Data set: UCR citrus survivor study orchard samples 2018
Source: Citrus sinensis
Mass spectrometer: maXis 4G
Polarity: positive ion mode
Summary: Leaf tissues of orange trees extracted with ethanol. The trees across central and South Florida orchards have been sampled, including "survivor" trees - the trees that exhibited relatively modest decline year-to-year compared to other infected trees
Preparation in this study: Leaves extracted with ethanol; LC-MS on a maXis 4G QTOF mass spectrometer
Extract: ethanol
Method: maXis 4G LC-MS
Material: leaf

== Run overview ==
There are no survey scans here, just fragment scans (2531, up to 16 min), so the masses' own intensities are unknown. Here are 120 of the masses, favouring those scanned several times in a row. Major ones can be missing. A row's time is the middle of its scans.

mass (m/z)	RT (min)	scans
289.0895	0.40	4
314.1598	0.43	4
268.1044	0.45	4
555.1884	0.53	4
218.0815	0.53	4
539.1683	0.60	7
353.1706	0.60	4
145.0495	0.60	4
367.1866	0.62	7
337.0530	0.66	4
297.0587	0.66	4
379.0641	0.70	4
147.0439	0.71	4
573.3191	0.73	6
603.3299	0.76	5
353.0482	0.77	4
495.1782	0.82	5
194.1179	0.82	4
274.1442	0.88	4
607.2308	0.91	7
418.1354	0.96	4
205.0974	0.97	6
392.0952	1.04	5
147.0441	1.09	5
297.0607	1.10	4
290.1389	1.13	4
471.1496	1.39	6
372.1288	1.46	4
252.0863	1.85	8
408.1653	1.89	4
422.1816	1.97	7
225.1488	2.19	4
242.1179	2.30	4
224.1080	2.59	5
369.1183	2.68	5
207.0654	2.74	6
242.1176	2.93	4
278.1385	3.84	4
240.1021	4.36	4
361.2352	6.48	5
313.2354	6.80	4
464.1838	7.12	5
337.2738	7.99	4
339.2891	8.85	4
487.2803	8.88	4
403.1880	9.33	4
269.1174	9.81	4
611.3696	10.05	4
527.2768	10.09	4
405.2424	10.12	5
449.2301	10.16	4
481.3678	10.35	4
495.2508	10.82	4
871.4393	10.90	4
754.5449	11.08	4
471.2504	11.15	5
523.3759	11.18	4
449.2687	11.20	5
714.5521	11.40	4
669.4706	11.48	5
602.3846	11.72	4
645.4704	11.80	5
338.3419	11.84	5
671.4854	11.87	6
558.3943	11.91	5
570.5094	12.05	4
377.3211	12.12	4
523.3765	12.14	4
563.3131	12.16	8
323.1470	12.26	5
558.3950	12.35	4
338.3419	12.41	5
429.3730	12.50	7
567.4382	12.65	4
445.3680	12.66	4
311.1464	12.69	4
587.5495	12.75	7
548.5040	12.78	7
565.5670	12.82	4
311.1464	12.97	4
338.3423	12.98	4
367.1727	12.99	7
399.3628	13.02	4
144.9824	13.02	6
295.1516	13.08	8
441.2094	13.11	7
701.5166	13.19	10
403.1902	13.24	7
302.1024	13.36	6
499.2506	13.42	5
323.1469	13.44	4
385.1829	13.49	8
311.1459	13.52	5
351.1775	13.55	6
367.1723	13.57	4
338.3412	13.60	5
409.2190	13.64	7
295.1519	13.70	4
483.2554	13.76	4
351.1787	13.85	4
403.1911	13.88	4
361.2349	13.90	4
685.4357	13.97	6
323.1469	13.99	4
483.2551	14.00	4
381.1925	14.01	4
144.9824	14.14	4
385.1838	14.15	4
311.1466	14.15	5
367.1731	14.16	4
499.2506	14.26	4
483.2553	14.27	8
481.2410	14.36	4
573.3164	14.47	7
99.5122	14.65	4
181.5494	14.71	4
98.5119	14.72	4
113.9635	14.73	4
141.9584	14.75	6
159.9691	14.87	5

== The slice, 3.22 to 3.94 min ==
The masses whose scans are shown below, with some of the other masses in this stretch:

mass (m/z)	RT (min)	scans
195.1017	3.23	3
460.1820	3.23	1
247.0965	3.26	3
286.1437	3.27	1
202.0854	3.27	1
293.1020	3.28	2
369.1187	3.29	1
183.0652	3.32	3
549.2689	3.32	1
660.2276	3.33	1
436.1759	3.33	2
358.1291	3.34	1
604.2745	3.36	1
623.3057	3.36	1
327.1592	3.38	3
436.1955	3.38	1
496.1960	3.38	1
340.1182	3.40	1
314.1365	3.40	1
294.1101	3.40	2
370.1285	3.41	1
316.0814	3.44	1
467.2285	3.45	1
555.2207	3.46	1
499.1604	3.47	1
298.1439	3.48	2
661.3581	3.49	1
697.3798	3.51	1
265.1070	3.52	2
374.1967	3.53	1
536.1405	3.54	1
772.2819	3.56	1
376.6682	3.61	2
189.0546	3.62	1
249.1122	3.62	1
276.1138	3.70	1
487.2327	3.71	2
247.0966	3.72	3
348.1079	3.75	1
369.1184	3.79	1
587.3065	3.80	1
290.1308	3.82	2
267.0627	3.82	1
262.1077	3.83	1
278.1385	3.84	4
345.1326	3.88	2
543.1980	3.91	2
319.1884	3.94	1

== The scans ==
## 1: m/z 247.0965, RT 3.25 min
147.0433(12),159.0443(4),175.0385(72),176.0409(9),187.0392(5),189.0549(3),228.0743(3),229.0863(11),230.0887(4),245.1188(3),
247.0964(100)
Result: Likely formula C14H14O4 ([M+H]+, ion C14H15O4+). Estimated probability 0.96. Class: Coumarins and derivatives.
Peaks: 247.0964 precursor | 229.0863 C14H13O3+ (H2O lost) | 189.0549 C11H9O3+ (C3H6O lost) | 187.0392 C11H7O3+ (C3H8O lost) | 175.0385 C10H7O3+ (C4H8O lost) | 159.0443 C10H7O2+ (C4H8O2 lost) | 147.0433 C9H7O2+
Chance of each structure for C14H14O4 [M+H]+: 0.28 CC1(C)Oc2ccc3ccc(=O)oc3c2CC1O | 0.14 columbianetin, CC(C)(O)C1Cc2c(ccc3ccc(=O)oc23)O1 | 0.11 CC1(CO)CCc2c(ccc3ccc(=O)oc23)O1 | 0.08 CC(CO)C1Cc2c(ccc3ccc(=O)oc23)O1 (in silico) | 0.03 CC1(C)OC1Cc1c(O)ccc2ccc(=O)oc12 | 0.36 none of these

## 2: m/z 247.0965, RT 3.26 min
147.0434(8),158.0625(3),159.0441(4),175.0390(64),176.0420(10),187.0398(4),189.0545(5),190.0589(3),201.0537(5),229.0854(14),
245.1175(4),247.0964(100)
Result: Tentative: columbianetin (C14H14O4, [M+H]+), CC(C)(O)C1Cc2c(ccc3ccc(=O)oc23)O1, or a close isomer. Alternative with the same formula: Marmesin (CC(C)(O)C1Cc2cc3ccc(=O)oc3cc2O1).
Peaks: 247.0964 precursor | 229.0854 C14H13O3+ (H2O lost) | 201.0537 C12H9O3+ (C2H6O lost) | 189.0545 C11H9O3+ (C3H6O lost) | 187.0398 C11H7O3+ (C3H8O lost) | 175.0390 C10H7O3+ (C4H8O lost) | 159.0441 C10H7O2+ (C4H8O2 lost) | 147.0434 C9H7O2+

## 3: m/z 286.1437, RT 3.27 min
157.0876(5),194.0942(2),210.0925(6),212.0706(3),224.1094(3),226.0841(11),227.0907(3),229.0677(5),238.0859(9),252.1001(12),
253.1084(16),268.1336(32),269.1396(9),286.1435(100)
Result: Likely formula C17H19NO3 ([M+H]+, ion C17H20NO3+). Estimated probability 0.93.
Peaks: 286.1435 precursor | 268.1336 C17H18NO2+ (H2O lost) | 253.1084 C16H15NO2+• | 252.1001 C16H14NO2+ | 238.0859 C15H12NO2+ | 212.0706 C13H10NO2+ (C4H10O lost) | 210.0925 C14H12NO+ (C3H8O2 lost) | 157.0876 C11H11N+•

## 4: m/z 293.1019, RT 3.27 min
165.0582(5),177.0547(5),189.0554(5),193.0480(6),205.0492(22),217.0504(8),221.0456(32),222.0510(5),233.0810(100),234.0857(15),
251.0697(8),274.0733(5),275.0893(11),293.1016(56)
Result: Likely formula C15H16O6 ([M+H]+, ion C15H17O6+). Estimated probability 0.98.
Peaks: 293.1016 precursor | 233.0810 C13H13O4+ (C2H4O2 lost) | 221.0456 C11H9O5+ (C4H8O lost) | 217.0504 C12H9O4+ (C3H8O2 lost) | 205.0492 C11H9O4+ (C4H8O2 lost) | 189.0554 C11H9O3+ | 177.0547 C10H9O3+
Chance of each structure for C15H16O6 [M+H]+: 0.32 Grandmarin, COc1cc2c(c3oc(=O)ccc13)C(O)C(O)C(C)(C)O2 | 0.68 none of these

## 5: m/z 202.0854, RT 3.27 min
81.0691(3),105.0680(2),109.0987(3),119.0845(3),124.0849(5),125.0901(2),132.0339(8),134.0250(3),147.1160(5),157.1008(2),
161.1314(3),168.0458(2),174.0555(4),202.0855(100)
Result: Best ion formula, uncertain: C7H13ClN5+.

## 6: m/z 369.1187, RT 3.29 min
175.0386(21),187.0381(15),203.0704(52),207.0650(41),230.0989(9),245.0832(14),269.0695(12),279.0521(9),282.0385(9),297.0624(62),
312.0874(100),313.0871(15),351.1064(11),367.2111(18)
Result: The ion is C17H21O9+. This scan alone may not settle the call.

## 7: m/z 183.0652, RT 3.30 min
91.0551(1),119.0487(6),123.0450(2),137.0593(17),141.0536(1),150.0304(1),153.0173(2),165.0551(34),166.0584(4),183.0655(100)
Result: [M+H]+ of C9H10O4; best candidate, uncertain: 3,5-Dihydroxyphenylpropionoic acid, O=C(O)CCc1cc(O)cc(O)c1. Estimated probability 0.60.
Peaks: 183.0655 precursor | 165.0551 C9H9O3+ (H2O lost) | 153.0173 C7H5O4+ (C2H6 lost) | 141.0536 C7H9O3+ (C2H2O lost) | 137.0593 C8H9O2+ (CH2O2 lost) | 123.0450 C7H7O2+ (C2H4O2 lost) | 119.0487 C8H7O+ (CH2O2 + H2O lost) | 91.0551 C7H7+ (C2H4O4 lost)
Chance of each structure for C9H10O4 [M+H]+: 0.60 3,5-Dihydroxyphenylpropionoic acid, O=C(O)CCc1cc(O)cc(O)c1 | 0.40 none of these

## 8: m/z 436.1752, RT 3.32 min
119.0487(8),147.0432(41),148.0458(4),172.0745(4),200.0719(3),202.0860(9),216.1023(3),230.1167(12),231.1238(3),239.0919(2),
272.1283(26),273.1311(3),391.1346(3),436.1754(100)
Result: Likely formula C25H25NO6 ([M+H]+, ion C25H26NO6+). Estimated probability 0.80.
Peaks: 436.1754 precursor | 272.1283 C16H18NO3+ | 239.0919 C12H15O5+ | 231.1238 C11H19O5+ | 230.1167 C14H16NO2+ | 216.1023 C13H14NO2+ | 202.0860 C12H12NO2+ | 147.0432 C9H7O2+ | 119.0487 C8H7O+

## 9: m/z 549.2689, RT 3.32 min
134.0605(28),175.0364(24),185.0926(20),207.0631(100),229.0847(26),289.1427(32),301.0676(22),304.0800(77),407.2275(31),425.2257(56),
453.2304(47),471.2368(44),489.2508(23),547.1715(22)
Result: Best ion formula, uncertain: C29H41O10+. This scan alone may not settle the call.

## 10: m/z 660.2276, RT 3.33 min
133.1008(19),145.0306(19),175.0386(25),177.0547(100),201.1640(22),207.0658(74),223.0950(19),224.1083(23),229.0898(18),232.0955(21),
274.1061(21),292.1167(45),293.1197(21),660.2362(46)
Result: Likely formula C32H37NO14 ([M+H]+, ion C32H38NO14+). This scan alone may not settle the call. Estimated probability 0.71.
Peaks: 660.2362 precursor | 292.1167 C15H18NO5+ | 274.1061 C15H16NO4+ | 232.0955 C13H14NO3+ | 229.0898 C17H11N+• | 224.1083 C15H14NO+ | 223.0950 C12H15O4+ | 207.0658 C11H11O4+ | 201.1640 C15H21+ | 177.0547 C10H9O3+ | 175.0386 C10H7O3+ | 133.1008 C10H13+

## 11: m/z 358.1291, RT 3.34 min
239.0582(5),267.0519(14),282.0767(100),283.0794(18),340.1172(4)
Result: Likely formula C19H19NO6 ([M+H]+, ion C19H20NO6+). Estimated probability 0.88. Class: Indoles and derivatives.
Peaks: 340.1172 C19H18NO5+ (H2O lost) | 282.0767 C16H12NO4+ (C3H8O2 lost) | 267.0519 C15H9NO4+•

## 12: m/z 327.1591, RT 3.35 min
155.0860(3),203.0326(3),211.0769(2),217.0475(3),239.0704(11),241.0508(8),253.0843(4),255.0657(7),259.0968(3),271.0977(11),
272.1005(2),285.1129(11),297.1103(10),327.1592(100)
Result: Likely formula C20H22O4 ([M+H]+, ion C20H23O4+). Estimated probability 0.97.
Peaks: 327.1592 precursor | 297.1103 C18H17O4+ (C2H6 lost) | 285.1129 C17H17O4+ (C3H6 lost) | 271.0977 C16H15O4+ (C4H8 lost) | 259.0968 C15H15O4+ (C5H8 lost) | 255.0657 C15H11O4+ (C5H12 lost) | 253.0843 C16H13O3+ (C4H10O lost) | 241.0508 C14H9O4+ (C6H14 lost) | 239.0704 C15H11O3+ (C5H12O lost) | 203.0326 C11H7O4+ | 155.0860 C12H11+
Chance of each structure for C20H22O4 [M+H]+: 0.29 Dentatin, C=CC(C)(C)c1c2c(c(OC)c3ccc(=O)oc13)C=CC(C)(C)O2 | 0.17 C=CC(C)(C)c1c(OC)c2c(c3ccc(=O)oc13)OC(C)(C)C=C2 | 0.54 none of these

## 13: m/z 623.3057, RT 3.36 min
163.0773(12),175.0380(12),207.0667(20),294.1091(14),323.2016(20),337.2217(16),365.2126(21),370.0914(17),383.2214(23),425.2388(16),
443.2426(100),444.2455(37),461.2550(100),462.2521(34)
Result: Best ion formula, uncertain: C32H47O12+. This scan alone may not settle the call. Estimated probability 0.66.
Peaks: 461.2550 C26H37O7+ | 443.2426 C26H35O6+ | 425.2388 C19H37O10+ | 383.2214 C24H31O4+ | 370.0914 C16H18O10+• | 365.2126 C24H29O3+ | 337.2217 C16H33O7+ | 323.2016 C22H27O2+ | 294.1091 C15H18O6+• | 175.0380 C10H7O3+

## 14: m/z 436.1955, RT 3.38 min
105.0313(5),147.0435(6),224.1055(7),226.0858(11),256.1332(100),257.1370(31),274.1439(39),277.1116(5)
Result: Likely formula C22H29NO8 ([M+H]+, ion C22H30NO8+). Estimated probability 0.94.
Peaks: 274.1439 C16H20NO3+ | 256.1332 C16H18NO2+ | 226.0858 C14H12NO2+ | 224.1055 C15H14NO+ | 147.0435 C9H7O2+

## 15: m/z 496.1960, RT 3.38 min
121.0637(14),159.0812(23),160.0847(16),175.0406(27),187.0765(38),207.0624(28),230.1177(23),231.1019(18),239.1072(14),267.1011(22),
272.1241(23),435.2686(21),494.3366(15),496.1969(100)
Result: No formula scored well. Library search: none.

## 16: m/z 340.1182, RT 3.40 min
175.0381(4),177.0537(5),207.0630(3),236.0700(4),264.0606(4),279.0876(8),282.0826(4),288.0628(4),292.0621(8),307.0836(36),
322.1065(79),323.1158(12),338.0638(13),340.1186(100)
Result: Likely formula C19H17NO5 ([M+H]+, ion C19H18NO5+). Estimated probability 0.82.
Peaks: 340.1186 precursor | 323.1158 C19H17NO4+• | 322.1065 C19H16NO4+ (H2O lost) | 307.0836 C18H13NO4+• | 292.0621 C17H10NO4+ | 236.0700 C15H10NO2+ | 177.0537 C10H9O3+ | 175.0381 C10H7O3+

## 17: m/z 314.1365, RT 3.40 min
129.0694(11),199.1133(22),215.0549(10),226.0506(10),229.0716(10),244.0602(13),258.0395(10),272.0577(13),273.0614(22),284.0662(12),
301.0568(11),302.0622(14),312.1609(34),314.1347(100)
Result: Best ion formula, uncertain: C16H21NNaO4+. This ion alone may not settle the call.

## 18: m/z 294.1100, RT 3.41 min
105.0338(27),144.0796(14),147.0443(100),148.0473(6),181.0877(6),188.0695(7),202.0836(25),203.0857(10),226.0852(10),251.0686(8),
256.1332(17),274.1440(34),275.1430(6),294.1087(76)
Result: Best ion formula, uncertain: C16H17NNaO3+. Estimated probability 0.69.
Peaks: 294.1087 precursor | 251.0686 C14H12NaO3+ (C2H5N lost) | 202.0836 C10H13NNaO2+ (C6H4O lost) | 188.0695 C11H10NO2+ | 147.0443 C9H7O2+ | 105.0338 C7H5O+

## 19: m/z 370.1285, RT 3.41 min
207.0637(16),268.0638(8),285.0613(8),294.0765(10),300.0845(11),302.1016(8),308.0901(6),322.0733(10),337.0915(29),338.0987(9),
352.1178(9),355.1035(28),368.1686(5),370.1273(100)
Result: Likely formula C20H19NO6 ([M+H]+, ion C20H20NO6+).

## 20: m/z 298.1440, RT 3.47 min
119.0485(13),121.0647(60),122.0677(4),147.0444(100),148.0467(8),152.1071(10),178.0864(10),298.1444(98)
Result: The ion is C18H20NO3+. Estimated probability 1.00.
Peaks: 298.1444 precursor | 178.0864 C10H12NO2+ | 152.1071 C9H14NO+ | 147.0444 C9H7O2+ | 121.0647 C8H9O+ | 119.0485 C8H7O+

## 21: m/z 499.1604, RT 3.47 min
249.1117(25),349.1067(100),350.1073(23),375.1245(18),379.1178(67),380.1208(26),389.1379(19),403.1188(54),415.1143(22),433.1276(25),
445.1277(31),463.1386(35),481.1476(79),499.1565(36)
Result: Likely formula C26H26O10 ([M+H]+, ion C26H27O10+). Estimated probability 0.97.
Peaks: 499.1565 precursor | 481.1476 C26H25O9+ (H2O lost) | 463.1386 C26H23O8+ (2 H2O lost) | 445.1277 C26H21O7+ (3 H2O lost) | 433.1276 C25H21O7+ | 403.1188 C24H19O6+ | 389.1379 C24H21O5+ | 379.1178 C22H19O6+ | 375.1245 C23H19O5+ | 349.1067 C21H17O5+ | 249.1117 C14H17O4+

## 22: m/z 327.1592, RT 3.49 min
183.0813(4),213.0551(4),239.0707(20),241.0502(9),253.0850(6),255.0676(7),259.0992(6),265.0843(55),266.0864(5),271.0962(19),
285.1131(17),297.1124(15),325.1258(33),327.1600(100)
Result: Likely formula C20H22O4 ([M+H]+, ion C20H23O4+). Estimated probability 0.96.
Peaks: 327.1600 precursor | 297.1124 C18H17O4+ (C2H6 lost) | 285.1131 C17H17O4+ (C3H6 lost) | 271.0962 C16H15O4+ (C4H8 lost) | 265.0843 C17H13O3+ | 253.0850 C16H13O3+ (C4H10O lost) | 241.0502 C14H9O4+ (C6H14 lost) | 239.0707 C15H11O3+ (C5H12O lost) | 213.0551 C13H9O3+ | 183.0813 C13H11O+
Chance of each structure for C20H22O4 [M+H]+: 0.08 Dentatin, C=CC(C)(C)c1c2c(c(OC)c3ccc(=O)oc13)C=CC(C)(C)O2 | 0.08 C=CC(C)(C)c1c(OC)c2c(c3ccc(=O)oc13)OC(C)(C)C=C2 | 0.84 none of these

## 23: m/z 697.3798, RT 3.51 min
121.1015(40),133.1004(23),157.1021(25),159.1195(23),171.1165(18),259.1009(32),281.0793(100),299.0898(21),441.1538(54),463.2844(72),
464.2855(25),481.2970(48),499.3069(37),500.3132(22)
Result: The ion is C36H57O13+. Estimated probability 0.94.
Peaks: 500.3132 C30H44O6+• | 499.3069 C30H43O6+ | 299.0898 C17H15O5+ | 281.0793 C17H13O4+ | 259.1009 C8H19O9+ | 171.1165 C13H15+ | 157.1021 C12H13+ | 133.1004 C10H13+ | 121.1015 C9H13+

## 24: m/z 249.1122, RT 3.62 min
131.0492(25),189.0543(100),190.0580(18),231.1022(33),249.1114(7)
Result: Likely formula C14H16O4 ([M+H]+, ion C14H17O4+). Estimated probability 0.99.
Peaks: 249.1114 precursor | 231.1022 C14H15O3+ (H2O lost) | 189.0543 C11H9O3+ (C3H8O lost) | 131.0492 C9H7O+
Chance of each structure for C14H16O4 [M+H]+: 0.08 COc1ccc2ccc(=O)oc2c1CCC(C)O (in silico) | 0.03 7-hydroxy-8-(2-hydroxy-3-methylbutan-2-yl)chromen-2-one, CC(C)C(C)(O)c1c(O)ccc2ccc(=O)oc12 | 0.89 none of these

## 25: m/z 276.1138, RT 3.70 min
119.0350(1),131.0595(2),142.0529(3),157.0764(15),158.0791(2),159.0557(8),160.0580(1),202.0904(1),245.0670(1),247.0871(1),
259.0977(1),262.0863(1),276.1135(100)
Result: Likely formula C17H13N3O ([M+H]+, ion C17H14N3O+). Estimated probability 0.96. Class: Diazanaphthalenes.
Peaks: 276.1135 precursor | 247.0871 C16H11N2O+ (CH3N lost) | 159.0557 C9H7N2O+ | 157.0764 C10H9N2+ | 142.0529 C9H6N2+• | 131.0595 C8H7N2+

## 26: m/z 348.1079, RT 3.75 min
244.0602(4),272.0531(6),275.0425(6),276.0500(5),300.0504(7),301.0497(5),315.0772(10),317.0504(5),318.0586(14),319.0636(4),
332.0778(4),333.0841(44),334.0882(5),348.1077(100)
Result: Likely formula C17H17NO7 ([M+H]+, ion C17H18NO7+). Estimated probability 0.96. Class: Quinolines and derivatives.
Peaks: 348.1077 precursor | 333.0841 C16H15NO7+• | 332.0778 C16H14NO7+ (CH4 lost) | 318.0586 C15H12NO7+ (C2H6 lost) | 300.0504 C15H10NO6+ | 276.0500 C13H10NO6+ (C4H8O lost) | 275.0425 C13H9NO6+• | 244.0602 C13H10NO4+
Chance of each structure for C17H17NO7 [M+H]+: 0.19 1,6-dihydroxy-2,3,4,5-tetramethoxy-10H-acridin-9-one, COc1c(OC)c(O)c2c(=O)c3ccc(O)c(OC)c3[nH]c2c1OC | 0.81 none of these

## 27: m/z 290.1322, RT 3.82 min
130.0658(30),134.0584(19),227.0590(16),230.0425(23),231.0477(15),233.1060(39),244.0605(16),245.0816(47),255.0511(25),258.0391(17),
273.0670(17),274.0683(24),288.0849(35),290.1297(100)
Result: By mass alone: 130.0658 C9H8N+. Commonly read as 130.0658 (indole methylene), though other structures fit. No formula scored well. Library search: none.

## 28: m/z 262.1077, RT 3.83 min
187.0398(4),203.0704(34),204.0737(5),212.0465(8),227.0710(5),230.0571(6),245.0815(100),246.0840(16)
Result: The ion is C14H16NO4+. Estimated probability 1.00.
Peaks: 245.0815 C14H13O4+ (NH3 lost) | 227.0710 C14H11O3+ (H2O + NH3 lost) | 203.0704 C12H11O3+ (C2H5NO lost) | 187.0398 C11H7O3+ (C3H9NO lost)

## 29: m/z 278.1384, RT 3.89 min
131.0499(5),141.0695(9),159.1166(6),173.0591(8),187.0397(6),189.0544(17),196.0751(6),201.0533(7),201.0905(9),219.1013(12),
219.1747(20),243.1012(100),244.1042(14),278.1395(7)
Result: Likely formula C15H16O4 ([M+NH4]+, ion C15H20NO4+). Estimated probability 0.94. Class: Coumarins and derivatives.
Peaks: 278.1395 precursor | 243.1012 C15H15O3+ (H2O + NH3 lost) | 219.1013 C13H15O3+ (C2H5NO lost) | 201.0905 C13H13O2+ (C2H7NO2 lost) | 201.0533 C12H9O3+ | 196.0751 C13H10NO+ | 189.0544 C11H9O3+ (C4H11NO lost) | 173.0591 C11H9O2+ | 159.1166 C12H15+ | 141.0695 C11H9+ | 131.0499 C9H7O+

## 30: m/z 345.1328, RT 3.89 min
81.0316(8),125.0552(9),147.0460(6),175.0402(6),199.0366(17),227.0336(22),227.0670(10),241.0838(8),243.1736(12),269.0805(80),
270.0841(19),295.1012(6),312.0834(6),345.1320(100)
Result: Best ion formula, uncertain: C19H21O6+. Estimated probability 0.60.
Peaks: 345.1320 precursor | 269.0805 C16H13O4+ (C3H8O2 lost) | 227.0336 C13H7O4+

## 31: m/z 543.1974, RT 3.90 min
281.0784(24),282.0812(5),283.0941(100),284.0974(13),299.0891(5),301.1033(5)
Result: Comes out with scan 29, and together they fit one molecule, C15H16O4, as [M+NH4]+ there and [2M+Na]+ here. The ion is then C30H32NaO8+.
Peaks: 301.1033 C15H18NaO5+ | 299.0891 C15H16NaO5+ | 283.0941 C15H16NaO4+ | 281.0784 C15H14NaO4+

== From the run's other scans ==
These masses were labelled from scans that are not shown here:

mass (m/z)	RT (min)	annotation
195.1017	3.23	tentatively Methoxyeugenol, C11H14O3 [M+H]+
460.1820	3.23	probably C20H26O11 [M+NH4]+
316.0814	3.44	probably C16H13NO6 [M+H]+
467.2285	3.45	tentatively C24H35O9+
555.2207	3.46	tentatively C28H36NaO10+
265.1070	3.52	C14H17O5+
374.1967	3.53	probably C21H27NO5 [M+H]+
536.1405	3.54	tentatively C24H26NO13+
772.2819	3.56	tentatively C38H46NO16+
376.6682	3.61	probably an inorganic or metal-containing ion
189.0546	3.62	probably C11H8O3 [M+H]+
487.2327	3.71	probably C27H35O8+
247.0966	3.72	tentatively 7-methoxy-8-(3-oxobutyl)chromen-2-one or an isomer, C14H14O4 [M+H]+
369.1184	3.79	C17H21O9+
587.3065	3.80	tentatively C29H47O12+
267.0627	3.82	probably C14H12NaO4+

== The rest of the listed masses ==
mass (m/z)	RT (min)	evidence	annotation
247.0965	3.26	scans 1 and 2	tentatively columbianetin or an isomer, C14H14O4 [M+H]+
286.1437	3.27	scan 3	probably C17H19NO3 [M+H]+
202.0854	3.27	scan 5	tentatively C7H13ClN5+
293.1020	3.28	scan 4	probably C15H16O6 [M+H]+
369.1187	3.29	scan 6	probably C17H21O9+
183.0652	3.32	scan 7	tentatively 3,5-Dihydroxyphenylpropionoic acid, C9H10O4 [M+H]+
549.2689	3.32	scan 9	tentatively C29H41O10+
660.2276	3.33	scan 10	probably C32H37NO14 [M+H]+
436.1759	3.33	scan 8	probably C25H25NO6 [M+H]+
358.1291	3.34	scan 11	probably C19H19NO6 [M+H]+
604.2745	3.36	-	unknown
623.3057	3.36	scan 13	tentatively C32H47O12+
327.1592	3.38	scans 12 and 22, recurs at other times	probably C20H22O4 [M+H]+ (perhaps background, or a peak's tail)
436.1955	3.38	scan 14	probably C22H29NO8 [M+H]+
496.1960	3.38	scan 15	unknown
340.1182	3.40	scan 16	probably C19H17NO5 [M+H]+
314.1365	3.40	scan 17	tentatively C16H21NNaO4+
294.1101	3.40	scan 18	tentatively C16H17NNaO3+
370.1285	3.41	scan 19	probably C20H19NO6 [M+H]+
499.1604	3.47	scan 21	probably C26H26O10 [M+H]+
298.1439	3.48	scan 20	C18H20NO3+
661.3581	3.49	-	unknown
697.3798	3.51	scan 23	C36H57O13+
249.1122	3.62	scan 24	probably C14H16O4 [M+H]+
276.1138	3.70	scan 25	probably C17H13N3O [M+H]+
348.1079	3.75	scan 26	probably C17H17NO7 [M+H]+
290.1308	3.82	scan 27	unknown
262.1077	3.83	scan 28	C14H16NO4+
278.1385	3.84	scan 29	probably C15H16O4 [M+NH4]+
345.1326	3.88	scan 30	tentatively C19H21O6+
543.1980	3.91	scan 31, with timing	probably [2M+Na]+ of the molecule that gives 278.1385 (C15H16O4)
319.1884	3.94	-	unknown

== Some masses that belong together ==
- At 3.84 min, 2 masses probably come from one molecule, C15H16O4: 278.1385 [M+NH4]+ and 543.1980 [2M+Na]+.